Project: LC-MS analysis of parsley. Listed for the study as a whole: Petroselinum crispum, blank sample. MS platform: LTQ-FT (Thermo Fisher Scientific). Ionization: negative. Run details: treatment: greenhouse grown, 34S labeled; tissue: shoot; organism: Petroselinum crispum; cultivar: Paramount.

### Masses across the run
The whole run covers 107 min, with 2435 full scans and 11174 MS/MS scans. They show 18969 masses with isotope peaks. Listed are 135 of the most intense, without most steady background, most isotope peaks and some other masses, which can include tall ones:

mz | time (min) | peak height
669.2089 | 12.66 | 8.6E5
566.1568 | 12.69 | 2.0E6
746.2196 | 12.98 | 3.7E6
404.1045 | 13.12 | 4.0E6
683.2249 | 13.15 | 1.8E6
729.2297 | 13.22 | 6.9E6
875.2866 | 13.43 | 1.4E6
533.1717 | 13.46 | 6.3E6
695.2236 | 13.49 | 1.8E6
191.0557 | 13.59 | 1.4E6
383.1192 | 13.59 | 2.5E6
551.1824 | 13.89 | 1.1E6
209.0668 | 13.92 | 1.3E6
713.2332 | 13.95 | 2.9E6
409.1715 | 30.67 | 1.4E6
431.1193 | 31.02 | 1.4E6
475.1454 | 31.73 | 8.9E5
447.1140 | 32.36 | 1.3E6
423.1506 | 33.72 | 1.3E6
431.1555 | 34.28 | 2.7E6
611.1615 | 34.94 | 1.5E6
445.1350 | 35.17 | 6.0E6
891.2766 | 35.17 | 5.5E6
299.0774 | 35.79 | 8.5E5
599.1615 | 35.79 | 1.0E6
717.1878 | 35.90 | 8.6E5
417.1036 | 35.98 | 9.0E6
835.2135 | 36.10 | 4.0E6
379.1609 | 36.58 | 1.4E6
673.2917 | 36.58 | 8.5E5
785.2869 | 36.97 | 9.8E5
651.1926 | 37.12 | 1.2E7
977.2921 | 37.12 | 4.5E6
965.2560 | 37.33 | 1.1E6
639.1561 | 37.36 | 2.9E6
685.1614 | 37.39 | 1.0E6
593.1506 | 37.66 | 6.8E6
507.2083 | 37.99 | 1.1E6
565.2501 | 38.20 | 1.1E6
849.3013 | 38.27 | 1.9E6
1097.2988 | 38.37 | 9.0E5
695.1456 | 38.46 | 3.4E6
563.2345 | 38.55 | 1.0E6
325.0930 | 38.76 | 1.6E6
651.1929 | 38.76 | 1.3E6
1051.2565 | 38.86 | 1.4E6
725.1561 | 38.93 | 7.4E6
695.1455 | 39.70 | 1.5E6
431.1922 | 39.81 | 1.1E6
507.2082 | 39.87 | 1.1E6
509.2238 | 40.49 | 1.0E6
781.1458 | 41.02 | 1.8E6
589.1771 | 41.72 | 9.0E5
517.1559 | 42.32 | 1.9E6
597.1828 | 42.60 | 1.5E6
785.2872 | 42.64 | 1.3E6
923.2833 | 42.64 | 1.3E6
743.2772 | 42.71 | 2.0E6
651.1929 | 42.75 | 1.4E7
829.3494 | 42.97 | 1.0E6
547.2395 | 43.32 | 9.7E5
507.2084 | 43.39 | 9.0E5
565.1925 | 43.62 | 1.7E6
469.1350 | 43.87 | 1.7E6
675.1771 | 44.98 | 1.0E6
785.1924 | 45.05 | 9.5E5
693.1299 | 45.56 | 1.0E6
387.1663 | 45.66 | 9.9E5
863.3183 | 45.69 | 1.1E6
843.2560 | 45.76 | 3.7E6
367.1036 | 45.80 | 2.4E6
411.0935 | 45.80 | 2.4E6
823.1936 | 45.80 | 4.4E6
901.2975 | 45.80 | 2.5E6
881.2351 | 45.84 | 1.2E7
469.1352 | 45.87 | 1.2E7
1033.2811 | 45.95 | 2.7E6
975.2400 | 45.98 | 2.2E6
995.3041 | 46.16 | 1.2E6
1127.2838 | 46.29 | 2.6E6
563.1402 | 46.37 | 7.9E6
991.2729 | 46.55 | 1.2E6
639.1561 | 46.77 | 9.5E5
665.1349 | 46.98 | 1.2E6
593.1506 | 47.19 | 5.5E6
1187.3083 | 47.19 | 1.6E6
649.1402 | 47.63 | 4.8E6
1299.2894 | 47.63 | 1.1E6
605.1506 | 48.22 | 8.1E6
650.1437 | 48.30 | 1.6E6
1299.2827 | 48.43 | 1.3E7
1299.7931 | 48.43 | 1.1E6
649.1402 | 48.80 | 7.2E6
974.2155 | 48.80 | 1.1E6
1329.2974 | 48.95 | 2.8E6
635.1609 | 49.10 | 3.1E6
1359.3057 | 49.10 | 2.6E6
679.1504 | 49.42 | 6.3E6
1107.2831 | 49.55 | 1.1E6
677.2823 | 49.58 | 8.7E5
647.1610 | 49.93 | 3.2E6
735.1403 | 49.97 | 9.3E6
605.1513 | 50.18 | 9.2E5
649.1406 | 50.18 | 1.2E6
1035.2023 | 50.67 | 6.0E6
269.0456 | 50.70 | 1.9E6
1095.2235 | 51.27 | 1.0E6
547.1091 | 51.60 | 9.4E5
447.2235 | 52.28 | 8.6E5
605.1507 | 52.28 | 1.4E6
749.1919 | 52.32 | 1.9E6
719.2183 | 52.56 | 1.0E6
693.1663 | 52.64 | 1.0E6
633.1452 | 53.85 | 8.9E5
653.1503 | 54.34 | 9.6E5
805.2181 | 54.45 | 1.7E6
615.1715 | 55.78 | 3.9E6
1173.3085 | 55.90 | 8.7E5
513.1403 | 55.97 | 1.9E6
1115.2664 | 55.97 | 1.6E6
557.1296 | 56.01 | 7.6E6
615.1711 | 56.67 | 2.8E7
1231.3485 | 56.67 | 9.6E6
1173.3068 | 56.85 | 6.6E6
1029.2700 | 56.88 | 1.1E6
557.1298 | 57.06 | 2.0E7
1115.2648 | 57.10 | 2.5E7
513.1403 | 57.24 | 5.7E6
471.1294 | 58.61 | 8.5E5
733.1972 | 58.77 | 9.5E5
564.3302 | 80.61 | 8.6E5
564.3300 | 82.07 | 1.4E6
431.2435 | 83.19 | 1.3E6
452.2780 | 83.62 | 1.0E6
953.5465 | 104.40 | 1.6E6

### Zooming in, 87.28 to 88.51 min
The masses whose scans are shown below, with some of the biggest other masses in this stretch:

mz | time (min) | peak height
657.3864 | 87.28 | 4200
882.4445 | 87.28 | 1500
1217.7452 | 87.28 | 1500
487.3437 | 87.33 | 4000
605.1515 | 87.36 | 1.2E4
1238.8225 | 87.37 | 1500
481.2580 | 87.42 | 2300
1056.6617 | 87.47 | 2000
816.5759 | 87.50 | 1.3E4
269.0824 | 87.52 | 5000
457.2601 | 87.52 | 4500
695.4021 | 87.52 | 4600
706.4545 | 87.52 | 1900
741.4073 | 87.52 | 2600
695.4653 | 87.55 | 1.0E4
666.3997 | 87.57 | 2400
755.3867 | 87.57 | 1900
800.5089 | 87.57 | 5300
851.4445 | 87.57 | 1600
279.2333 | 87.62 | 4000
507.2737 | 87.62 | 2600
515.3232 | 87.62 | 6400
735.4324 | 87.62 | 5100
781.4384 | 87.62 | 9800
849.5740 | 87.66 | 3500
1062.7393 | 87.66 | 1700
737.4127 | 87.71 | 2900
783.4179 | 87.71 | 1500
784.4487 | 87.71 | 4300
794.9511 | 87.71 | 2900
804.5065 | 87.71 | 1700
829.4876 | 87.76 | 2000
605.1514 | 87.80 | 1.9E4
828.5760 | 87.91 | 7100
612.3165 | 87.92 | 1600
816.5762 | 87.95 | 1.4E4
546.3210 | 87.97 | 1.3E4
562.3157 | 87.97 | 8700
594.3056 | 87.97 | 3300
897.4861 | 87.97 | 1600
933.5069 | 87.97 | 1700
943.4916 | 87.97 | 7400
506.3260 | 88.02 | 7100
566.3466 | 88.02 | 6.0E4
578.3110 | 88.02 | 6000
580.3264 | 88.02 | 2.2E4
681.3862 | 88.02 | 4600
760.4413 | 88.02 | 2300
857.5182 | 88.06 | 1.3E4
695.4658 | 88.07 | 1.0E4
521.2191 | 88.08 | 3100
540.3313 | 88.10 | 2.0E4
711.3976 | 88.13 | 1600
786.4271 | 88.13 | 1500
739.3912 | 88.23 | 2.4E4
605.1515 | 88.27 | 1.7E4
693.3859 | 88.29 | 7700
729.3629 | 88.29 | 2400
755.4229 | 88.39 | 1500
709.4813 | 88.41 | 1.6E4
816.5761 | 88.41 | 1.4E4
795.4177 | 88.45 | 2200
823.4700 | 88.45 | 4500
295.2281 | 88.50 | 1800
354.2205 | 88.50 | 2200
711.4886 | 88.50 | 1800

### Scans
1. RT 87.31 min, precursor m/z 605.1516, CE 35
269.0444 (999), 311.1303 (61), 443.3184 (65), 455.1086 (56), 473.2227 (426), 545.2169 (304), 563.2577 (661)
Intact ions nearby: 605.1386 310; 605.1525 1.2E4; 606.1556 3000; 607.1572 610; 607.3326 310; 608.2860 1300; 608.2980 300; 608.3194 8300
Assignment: Best ion formula, uncertain: C28H29O15-. Much of the strong signal is not assigned to this ion.

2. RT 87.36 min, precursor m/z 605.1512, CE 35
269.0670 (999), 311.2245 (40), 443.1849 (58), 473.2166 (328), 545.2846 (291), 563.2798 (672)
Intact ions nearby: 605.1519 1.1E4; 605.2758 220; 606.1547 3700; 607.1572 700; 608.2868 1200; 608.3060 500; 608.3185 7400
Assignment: Best ion formula, uncertain: C28H29O15-. Much of the strong signal is not assigned to this ion.

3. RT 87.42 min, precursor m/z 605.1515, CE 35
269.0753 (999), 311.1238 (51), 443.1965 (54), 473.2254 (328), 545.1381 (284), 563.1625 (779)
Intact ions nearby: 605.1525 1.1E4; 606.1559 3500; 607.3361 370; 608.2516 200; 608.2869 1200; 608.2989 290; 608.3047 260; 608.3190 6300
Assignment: Ion formula C28H29O15-; adduct and structure open. A better scan would help confirm this. Much of the strong signal is not assigned to this ion.

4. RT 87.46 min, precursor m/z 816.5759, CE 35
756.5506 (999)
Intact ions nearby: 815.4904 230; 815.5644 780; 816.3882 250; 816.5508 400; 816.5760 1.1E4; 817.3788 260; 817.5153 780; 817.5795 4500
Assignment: Best ion formula, uncertain: C44H83NO10P-.

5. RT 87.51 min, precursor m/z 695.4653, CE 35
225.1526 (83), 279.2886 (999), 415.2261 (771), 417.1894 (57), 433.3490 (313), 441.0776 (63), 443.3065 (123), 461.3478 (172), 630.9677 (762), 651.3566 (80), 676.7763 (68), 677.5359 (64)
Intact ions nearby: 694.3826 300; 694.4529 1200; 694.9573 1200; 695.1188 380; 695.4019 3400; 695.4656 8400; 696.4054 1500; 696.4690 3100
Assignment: Best ion formula, uncertain: C39H68O8P-. Much of the strong signal is not assigned to this ion.

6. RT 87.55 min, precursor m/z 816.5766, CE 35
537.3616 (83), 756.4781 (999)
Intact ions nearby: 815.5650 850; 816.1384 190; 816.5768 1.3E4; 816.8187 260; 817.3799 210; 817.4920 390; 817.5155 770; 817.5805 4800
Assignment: Best ion formula, uncertain: C44H83NO10P-. Much of the strong signal is not assigned to this ion.

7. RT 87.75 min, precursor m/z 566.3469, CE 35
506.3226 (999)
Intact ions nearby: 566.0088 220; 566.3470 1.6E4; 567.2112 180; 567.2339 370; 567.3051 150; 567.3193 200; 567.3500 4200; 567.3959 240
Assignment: Best ion formula, uncertain: C27H53NO9P-. A better scan would help confirm this.

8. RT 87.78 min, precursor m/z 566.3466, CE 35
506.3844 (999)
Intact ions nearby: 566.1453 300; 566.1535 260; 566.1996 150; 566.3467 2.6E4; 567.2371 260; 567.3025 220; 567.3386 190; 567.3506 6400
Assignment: Best ion formula, uncertain: C27H53NO9P-. A better scan would help confirm this. Much of the strong signal is not assigned to this ion.

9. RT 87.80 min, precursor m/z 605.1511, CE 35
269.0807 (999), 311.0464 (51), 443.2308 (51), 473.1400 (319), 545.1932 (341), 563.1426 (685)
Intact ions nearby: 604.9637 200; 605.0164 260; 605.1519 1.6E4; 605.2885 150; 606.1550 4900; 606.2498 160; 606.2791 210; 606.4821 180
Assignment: Best ion formula, uncertain: C28H29O15-.

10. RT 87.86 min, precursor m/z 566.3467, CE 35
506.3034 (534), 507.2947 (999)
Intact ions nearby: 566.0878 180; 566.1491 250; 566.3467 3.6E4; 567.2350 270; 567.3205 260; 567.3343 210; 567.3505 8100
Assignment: Best ion formula, uncertain: C27H53NO9P-.

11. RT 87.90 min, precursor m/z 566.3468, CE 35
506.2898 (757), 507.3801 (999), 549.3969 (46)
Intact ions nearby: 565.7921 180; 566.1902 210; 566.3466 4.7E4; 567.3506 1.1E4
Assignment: Best ion formula, uncertain: C27H53NO9P-.

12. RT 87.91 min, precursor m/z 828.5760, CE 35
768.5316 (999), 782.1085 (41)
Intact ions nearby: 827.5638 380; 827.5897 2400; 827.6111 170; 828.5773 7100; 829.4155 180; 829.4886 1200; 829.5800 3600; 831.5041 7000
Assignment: Ion C45H83NO10P-, likely [M+HCOO]- of C44H82NO8P; structure open.
Annotated peaks:
- m/z 768.5316 C43H77O9P-•

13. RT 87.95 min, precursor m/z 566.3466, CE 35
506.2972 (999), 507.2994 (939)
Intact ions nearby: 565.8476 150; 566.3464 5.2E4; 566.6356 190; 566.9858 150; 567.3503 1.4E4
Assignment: Best ion formula, uncertain: C27H53NO9P-. A better scan would help confirm this.

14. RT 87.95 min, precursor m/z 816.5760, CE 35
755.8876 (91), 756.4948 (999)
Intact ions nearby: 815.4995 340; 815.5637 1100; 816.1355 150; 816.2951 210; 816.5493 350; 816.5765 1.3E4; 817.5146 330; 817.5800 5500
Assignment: Best ion formula, uncertain: C44H83NO10P-.
Annotated peaks:
- m/z 756.4948 C41H73O10P-•

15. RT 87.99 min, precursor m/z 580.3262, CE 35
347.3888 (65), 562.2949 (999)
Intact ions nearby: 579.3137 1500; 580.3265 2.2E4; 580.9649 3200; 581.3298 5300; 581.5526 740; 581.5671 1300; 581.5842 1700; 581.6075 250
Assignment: Formula candidates: C34H46NO7- 0.13.

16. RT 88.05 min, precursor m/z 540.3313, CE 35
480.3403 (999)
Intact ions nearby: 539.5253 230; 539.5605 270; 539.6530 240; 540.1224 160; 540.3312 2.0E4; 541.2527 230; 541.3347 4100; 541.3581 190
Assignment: Ion formula C25H51NO9P-; adduct and structure open. A better scan would help confirm this. Much of the strong signal is not assigned to this ion.

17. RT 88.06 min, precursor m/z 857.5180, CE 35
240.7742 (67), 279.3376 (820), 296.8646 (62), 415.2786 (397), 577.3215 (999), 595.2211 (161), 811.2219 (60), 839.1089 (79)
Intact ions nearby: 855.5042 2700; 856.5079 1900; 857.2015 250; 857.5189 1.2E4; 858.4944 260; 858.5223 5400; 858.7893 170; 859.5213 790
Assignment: Best ion formula, uncertain: C45H78O13P-.

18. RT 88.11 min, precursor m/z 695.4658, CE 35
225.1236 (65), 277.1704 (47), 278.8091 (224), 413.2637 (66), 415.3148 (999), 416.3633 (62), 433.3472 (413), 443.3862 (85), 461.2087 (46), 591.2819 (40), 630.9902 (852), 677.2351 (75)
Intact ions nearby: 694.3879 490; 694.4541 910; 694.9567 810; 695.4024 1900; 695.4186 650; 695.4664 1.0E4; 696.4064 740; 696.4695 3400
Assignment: Tentatively the lipid PA 36:4 (C39H69O8P, [M-H]-).
Annotated peaks:
- m/z 433.3472 C24H50O4P-

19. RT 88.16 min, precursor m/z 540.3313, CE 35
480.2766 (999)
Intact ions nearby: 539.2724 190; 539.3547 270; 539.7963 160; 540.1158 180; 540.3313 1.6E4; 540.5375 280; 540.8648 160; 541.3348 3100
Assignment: Ion formula C25H51NO9P-; adduct and structure open. A better scan would help confirm this.

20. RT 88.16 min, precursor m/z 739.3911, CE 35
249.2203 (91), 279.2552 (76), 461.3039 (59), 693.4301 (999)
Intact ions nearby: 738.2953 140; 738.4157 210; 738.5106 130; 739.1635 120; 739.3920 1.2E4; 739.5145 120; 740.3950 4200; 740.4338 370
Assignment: Best ion formula, uncertain: C38H59O14-. A better scan would help confirm this. Much of the strong signal is not assigned to this ion.

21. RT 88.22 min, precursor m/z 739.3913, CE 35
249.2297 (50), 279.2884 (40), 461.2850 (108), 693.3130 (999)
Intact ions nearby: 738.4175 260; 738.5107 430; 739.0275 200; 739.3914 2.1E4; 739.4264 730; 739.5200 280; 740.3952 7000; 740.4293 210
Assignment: Best ion formula, uncertain: C38H59O14-. A better scan would help confirm this. Much of the strong signal is not assigned to this ion.

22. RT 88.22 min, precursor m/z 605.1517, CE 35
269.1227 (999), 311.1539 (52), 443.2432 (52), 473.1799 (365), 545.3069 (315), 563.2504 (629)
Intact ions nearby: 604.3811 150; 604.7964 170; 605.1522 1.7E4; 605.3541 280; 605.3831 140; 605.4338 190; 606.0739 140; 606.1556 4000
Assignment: Ion formula C28H29O15-; adduct and structure open. A better scan would help confirm this.

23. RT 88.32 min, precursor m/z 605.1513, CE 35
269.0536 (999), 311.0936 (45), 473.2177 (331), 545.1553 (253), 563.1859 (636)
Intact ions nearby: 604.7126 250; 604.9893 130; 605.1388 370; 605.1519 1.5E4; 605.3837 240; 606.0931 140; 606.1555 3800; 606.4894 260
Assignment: Ion formula C28H29O15-; adduct and structure open. A better scan would help confirm this.

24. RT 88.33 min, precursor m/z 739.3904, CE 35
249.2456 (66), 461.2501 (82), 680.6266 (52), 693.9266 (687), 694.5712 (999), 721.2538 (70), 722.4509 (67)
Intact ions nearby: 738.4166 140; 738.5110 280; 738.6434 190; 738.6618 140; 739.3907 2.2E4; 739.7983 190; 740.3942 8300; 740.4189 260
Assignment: Best ion formula, uncertain: C38H59O14-. A better scan would help confirm this. Much of the strong signal is not assigned to this ion.

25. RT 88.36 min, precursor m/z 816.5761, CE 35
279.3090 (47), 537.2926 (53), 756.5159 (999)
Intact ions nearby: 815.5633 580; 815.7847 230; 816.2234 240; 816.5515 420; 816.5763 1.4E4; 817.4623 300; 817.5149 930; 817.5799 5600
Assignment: Best ion formula, uncertain: C44H83NO10P-.
Annotated peaks:
- m/z 756.5159 C41H75NO9P- (C3H8O lost)

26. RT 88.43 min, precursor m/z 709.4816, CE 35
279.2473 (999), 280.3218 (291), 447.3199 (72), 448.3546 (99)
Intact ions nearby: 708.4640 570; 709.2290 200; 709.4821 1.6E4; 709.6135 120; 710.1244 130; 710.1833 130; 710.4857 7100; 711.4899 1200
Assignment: Ion formula C40H70O8P-; adduct and structure open. A better scan would help confirm this.

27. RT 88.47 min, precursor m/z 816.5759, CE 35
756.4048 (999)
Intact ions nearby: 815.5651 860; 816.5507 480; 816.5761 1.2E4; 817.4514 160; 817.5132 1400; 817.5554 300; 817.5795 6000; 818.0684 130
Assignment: Best ion formula, uncertain: C44H83NO10P-. Much of the strong signal is not assigned to this ion.

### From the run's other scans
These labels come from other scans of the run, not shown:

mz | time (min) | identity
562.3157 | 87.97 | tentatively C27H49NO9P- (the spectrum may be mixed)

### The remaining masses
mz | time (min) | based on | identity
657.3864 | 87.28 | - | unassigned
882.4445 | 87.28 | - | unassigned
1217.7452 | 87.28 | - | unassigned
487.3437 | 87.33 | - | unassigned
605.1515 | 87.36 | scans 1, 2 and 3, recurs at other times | tentatively C28H29O15- (the spectrum may be mixed) (perhaps background, or a peak's tail)
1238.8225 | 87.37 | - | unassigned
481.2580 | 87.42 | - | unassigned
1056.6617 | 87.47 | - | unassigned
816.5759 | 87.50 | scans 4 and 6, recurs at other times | tentatively C44H83NO10P- (perhaps background, or a peak's tail)
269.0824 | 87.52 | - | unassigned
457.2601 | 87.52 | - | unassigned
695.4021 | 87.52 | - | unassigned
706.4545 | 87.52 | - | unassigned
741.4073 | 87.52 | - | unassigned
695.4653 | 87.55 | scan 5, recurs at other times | tentatively C39H68O8P- (the spectrum may be mixed) (perhaps background, or a peak's tail)
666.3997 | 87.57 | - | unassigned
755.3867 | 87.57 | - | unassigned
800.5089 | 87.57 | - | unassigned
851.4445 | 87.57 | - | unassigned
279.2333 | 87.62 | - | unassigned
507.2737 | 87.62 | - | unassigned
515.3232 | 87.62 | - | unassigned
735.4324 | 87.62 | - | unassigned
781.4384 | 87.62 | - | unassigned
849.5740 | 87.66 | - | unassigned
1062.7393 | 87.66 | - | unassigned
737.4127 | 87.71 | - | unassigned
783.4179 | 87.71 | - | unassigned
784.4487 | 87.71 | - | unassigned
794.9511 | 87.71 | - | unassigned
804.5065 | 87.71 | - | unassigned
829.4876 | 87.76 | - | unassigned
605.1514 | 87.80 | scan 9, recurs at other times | tentatively C28H29O15- (perhaps background, or a peak's tail)
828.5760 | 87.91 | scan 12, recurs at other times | probably C44H82NO8P [M+HCOO]- (perhaps background, or a peak's tail)
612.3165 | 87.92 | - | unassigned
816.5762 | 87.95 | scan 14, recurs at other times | tentatively C44H83NO10P- (perhaps background, or a peak's tail)
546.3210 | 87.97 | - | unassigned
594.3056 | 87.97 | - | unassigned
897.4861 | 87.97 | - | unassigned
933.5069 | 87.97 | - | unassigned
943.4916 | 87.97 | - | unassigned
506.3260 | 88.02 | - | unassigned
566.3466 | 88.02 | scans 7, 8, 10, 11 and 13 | tentatively C27H53NO9P-
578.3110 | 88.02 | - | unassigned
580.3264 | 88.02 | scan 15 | unassigned
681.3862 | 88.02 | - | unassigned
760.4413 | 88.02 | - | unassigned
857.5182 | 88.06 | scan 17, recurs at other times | tentatively C45H78O13P- (perhaps background, or a peak's tail)
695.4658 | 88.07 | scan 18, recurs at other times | tentatively PA 36:4, C39H69O8P [M-H]- (perhaps background, or a peak's tail)
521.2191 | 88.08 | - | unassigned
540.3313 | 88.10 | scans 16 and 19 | probably C25H51NO9P- (the spectrum may be mixed)
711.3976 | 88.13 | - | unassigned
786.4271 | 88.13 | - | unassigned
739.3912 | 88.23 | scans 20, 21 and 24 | tentatively C38H59O14- (the spectrum may be mixed), which with 693.3859 and 729.3629 fits [M+HCOO]- of C37H58O12
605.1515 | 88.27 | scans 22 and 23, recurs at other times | probably C28H29O15- (perhaps background, or a peak's tail)
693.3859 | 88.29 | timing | probably [M-H]- of the molecule that gives 739.3912 (tentatively C37H58O12)
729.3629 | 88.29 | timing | probably [M+Cl]- of the molecule that gives 739.3912 (tentatively C37H58O12)
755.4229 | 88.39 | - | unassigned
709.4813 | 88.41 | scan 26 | probably C40H70O8P-
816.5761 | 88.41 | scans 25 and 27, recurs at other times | tentatively C44H83NO10P- (perhaps background, or a peak's tail)
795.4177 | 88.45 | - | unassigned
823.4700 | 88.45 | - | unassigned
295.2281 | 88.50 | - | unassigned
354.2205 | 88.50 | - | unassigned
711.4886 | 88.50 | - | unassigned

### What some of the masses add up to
- At 88.23 min, 3 masses probably come from one molecule, C37H58O12: 739.3912 [M+HCOO]-, 693.3859 [M-H]- and 729.3629 [M+Cl]-.